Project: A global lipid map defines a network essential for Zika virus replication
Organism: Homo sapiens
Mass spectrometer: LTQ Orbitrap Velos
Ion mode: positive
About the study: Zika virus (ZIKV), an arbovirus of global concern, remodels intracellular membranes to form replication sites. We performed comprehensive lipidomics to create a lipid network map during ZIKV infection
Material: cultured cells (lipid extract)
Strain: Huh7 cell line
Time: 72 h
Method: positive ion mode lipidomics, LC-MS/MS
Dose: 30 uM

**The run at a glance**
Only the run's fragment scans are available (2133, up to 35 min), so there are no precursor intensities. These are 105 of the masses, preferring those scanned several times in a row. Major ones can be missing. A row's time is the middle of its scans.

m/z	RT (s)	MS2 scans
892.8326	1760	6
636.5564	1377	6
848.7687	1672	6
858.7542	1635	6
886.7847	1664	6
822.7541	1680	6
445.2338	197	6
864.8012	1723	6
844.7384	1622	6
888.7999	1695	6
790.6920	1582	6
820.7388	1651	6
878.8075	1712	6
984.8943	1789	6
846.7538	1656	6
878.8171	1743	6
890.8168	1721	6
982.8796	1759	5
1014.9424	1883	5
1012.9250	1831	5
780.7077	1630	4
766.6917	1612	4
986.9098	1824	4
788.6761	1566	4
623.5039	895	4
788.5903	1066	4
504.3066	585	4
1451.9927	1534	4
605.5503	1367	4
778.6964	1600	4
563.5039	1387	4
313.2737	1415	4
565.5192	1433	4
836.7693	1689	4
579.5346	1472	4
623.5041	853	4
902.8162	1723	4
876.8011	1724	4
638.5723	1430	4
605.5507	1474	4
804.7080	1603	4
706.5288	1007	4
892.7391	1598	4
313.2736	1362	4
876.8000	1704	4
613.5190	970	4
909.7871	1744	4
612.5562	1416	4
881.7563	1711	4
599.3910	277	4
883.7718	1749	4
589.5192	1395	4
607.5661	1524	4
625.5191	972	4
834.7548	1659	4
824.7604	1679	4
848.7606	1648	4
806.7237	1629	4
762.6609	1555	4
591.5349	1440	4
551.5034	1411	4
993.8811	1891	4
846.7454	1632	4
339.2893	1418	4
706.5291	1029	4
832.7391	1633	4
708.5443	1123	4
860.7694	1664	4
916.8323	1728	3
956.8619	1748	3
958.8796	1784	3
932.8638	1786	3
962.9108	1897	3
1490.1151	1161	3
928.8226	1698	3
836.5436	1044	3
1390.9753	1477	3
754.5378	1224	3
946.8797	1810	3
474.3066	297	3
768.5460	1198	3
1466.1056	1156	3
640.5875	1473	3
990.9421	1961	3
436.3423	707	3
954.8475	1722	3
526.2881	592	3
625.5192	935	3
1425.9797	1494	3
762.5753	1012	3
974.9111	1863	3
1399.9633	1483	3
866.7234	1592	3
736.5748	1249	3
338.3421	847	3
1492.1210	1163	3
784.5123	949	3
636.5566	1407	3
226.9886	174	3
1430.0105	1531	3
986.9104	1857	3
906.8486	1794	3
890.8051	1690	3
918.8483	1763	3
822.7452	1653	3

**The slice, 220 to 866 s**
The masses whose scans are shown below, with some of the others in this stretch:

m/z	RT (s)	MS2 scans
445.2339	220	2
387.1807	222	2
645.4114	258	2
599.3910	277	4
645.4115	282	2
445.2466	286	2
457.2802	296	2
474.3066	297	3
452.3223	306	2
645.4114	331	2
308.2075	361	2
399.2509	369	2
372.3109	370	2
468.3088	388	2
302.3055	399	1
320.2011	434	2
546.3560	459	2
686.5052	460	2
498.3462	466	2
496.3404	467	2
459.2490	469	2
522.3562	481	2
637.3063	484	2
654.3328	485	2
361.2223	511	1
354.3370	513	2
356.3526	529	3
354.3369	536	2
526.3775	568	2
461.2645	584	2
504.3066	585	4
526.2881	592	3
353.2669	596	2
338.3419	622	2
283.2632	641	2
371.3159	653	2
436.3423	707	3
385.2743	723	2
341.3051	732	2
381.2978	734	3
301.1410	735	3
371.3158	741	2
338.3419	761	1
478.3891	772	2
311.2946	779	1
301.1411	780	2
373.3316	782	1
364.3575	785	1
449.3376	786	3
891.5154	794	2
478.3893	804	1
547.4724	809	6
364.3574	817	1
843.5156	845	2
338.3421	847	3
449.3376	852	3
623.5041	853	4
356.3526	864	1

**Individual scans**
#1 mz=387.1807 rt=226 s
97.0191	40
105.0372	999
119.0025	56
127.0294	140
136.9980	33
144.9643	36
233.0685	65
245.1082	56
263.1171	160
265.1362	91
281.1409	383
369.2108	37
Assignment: Unknown.

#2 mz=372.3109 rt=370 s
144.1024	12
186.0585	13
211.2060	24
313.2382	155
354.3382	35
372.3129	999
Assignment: Composition C21H42NO4+; not identified further. Confidence 1.00.
Peak formulas, by exact mass: 144.1024 C7H14NO2+ | 211.2060 C14H27O+ | 313.2382 C18H33O4+ loss of C3H9N | 372.3129 C21H42NO4+ (precursor)

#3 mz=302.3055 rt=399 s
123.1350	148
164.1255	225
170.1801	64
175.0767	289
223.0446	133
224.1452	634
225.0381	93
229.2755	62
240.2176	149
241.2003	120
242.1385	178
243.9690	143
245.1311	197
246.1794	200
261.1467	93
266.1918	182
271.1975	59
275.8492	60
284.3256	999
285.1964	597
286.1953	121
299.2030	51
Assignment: Tentative composition C18H40NO2+. Much of the strong signal is not assigned to this ion.

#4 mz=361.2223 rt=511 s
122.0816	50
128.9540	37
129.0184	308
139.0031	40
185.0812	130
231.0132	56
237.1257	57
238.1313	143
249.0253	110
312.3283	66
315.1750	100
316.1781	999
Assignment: Tentative composition C18H33O7+.

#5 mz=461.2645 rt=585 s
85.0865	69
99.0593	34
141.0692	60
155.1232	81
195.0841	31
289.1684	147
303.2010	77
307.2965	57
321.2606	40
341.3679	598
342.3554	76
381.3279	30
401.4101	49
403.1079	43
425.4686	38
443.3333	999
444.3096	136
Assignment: Composition C21H43NaO7P+; not identified further. A better scan would help confirm this. Much of the strong signal is not assigned to this ion.

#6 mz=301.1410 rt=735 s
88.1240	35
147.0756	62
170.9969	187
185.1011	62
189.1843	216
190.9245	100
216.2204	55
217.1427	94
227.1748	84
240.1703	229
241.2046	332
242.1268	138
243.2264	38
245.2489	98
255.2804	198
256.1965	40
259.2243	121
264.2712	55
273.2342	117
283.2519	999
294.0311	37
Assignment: Composition C16H22NaO4+; not identified further. This ion alone may not settle the call. Much of the strong signal is not assigned to this ion.

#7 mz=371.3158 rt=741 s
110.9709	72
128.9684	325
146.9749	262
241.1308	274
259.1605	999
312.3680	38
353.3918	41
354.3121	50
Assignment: Composition C22H43O4+; not identified further. A better scan would help confirm this. Much of the strong signal is not assigned to this ion.

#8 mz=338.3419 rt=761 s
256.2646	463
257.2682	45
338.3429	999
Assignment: Likely N-cyclohexylhexadecanamide, CCCCCCCCCCCCCCCC(=O)NC1CCCCC1 or a close isomer (C22H43NO, [M+H]+). Confidence 0.75.
Peak formulas, by exact mass: 256.2646 C16H34NO+ loss of C6H10 | 338.3429 C22H44NO+ (precursor)

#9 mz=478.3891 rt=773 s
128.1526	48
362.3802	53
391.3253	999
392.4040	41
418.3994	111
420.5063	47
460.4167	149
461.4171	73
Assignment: Tentative composition C29H52NO4+. Confidence 0.66.
Peak formulas, by exact mass: 362.3802 C25H48N+ | 391.3253 C28H41N+•

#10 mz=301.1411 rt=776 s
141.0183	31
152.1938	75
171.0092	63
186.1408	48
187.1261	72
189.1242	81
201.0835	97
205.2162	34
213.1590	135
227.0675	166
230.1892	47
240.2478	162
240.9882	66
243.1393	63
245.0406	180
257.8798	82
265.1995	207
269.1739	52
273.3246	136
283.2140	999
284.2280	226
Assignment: Tentative composition C16H22NaO4+. A better scan would help confirm this. Much of the strong signal is not assigned to this ion.

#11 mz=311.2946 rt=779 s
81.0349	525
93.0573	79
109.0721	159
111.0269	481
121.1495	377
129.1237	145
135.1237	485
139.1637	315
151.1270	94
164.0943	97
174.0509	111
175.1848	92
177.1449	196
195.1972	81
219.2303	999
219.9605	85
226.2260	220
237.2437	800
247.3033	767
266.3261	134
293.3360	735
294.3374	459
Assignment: Tentative composition C20H39O2+.

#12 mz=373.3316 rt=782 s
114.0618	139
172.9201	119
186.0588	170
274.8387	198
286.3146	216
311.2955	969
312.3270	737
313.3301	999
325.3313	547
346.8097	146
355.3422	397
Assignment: Composition C22H45O4+; not identified further. A better scan would help confirm this.

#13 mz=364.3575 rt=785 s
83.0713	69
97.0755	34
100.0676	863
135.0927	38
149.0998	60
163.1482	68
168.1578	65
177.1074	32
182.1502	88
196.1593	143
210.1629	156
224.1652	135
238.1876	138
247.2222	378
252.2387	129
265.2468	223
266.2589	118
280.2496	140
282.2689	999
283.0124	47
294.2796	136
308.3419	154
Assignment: Tentative composition C24H46NO+. A better scan would help confirm this. Much of the strong signal is not assigned to this ion.

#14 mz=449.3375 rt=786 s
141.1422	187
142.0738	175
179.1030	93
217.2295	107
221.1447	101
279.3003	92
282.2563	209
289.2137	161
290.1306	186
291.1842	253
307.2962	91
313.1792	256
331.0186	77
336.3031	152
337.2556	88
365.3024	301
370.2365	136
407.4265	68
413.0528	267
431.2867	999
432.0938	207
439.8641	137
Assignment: Tentative composition C26H45N2O4+. A better scan would help confirm this. Much of the strong signal is not assigned to this ion.

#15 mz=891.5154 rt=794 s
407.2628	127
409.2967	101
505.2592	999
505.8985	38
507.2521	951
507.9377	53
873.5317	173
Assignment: Ion C50H77NaO10P+, likely [M+Na]+ of C50H77O10P; structure open. A better scan would help confirm this. Confidence 0.74.
Peak formulas, by exact mass: 409.2967 C24H41O5+

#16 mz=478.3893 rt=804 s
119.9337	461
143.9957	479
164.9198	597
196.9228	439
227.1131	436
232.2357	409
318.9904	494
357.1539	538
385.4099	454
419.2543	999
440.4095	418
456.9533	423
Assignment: Tentative composition C29H52NO4+. A better scan would help confirm this.

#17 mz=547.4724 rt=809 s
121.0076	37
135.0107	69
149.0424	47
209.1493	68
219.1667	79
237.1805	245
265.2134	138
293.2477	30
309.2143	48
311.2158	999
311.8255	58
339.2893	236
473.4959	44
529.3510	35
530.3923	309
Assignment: Composition C35H63O4+; not identified further. A better scan would help confirm this. Much of the strong signal is not assigned to this ion.

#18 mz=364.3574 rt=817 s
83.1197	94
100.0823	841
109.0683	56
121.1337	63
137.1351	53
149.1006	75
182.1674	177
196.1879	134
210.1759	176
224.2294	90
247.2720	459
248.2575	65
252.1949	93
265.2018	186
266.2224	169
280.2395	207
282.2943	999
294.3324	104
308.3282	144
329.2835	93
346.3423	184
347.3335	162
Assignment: Tentative composition C24H46NO+. A better scan would help confirm this.

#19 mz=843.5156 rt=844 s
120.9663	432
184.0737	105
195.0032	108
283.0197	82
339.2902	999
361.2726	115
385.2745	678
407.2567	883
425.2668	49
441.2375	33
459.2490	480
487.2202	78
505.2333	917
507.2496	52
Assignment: Tentative composition C46H77NaO10P+.
Peak formulas, by exact mass: 195.0032 C3H9NaO6P+ | 283.0197 C6H13NaO9P+ | 339.2902 C21H39O3+ | 385.2745 C25H37O3+

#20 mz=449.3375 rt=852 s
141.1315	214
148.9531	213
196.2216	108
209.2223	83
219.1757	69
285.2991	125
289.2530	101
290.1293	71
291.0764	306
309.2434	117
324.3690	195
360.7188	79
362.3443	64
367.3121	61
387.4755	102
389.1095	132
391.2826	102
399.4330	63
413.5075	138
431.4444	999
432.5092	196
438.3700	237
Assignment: Tentative composition C26H45N2O4+. A better scan would help confirm this. Much of the strong signal is not assigned to this ion.

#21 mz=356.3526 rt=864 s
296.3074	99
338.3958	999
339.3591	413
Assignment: Composition C22H46NO2+; not identified further. This ion alone may not settle the call.

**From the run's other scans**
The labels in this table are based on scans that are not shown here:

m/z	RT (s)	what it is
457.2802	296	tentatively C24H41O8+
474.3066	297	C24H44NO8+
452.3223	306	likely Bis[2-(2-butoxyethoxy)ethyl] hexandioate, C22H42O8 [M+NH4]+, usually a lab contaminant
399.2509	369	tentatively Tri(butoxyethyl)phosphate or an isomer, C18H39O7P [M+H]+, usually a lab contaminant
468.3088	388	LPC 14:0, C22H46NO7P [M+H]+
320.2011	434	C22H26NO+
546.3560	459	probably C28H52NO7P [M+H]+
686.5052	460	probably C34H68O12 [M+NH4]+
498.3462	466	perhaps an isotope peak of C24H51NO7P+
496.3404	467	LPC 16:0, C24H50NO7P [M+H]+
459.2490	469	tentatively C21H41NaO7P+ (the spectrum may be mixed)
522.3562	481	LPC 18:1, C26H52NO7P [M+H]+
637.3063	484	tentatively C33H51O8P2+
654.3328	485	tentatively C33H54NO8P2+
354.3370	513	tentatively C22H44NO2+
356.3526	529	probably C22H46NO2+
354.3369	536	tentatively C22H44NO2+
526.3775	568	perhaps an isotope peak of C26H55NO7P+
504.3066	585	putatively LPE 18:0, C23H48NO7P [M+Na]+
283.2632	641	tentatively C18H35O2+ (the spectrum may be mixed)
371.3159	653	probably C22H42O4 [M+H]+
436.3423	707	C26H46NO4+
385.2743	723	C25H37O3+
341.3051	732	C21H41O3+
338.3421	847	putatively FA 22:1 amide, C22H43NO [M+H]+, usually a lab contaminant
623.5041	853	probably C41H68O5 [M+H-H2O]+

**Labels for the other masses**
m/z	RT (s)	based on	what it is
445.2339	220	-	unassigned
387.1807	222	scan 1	unassigned
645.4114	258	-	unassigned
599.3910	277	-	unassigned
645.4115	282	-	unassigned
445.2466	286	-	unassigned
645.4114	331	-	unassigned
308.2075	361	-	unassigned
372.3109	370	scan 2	C21H42NO4+
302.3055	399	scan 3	tentatively C18H40NO2+ (the spectrum may be mixed)
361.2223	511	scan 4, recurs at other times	tentatively C18H33O7+ (perhaps background, or a peak's tail)
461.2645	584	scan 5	probably C21H43NaO7P+ (the spectrum may be mixed)
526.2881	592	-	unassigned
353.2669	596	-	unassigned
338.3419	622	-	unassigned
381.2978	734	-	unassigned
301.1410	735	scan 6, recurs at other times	probably C16H22NaO4+ (the spectrum may be mixed) (perhaps background, or a peak's tail)
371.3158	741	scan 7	probably C22H43O4+ (the spectrum may be mixed)
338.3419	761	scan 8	likely N-cyclohexylhexadecanamide or an isomer, C22H43NO [M+H]+, usually a lab contaminant
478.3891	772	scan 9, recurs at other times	tentatively C29H52NO4+ (perhaps background, or a peak's tail)
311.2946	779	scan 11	tentatively C20H39O2+
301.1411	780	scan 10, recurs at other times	tentatively C16H22NaO4+ (the spectrum may be mixed) (perhaps background, or a peak's tail)
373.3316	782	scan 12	probably C22H45O4+
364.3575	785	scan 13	tentatively C24H46NO+ (the spectrum may be mixed)
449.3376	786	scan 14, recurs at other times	tentatively C26H45N2O4+ (the spectrum may be mixed) (perhaps background, or a peak's tail)
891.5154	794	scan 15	probably C50H77O10P [M+Na]+
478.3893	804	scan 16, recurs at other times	tentatively C29H52NO4+ (perhaps background, or a peak's tail)
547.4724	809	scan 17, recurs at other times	probably C35H63O4+ (the spectrum may be mixed) (perhaps background, or a peak's tail)
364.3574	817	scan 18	tentatively C24H46NO+
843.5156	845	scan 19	tentatively C46H77NaO10P+
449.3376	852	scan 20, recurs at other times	tentatively C26H45N2O4+ (the spectrum may be mixed) (perhaps background, or a peak's tail)
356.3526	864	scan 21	probably C22H46NO2+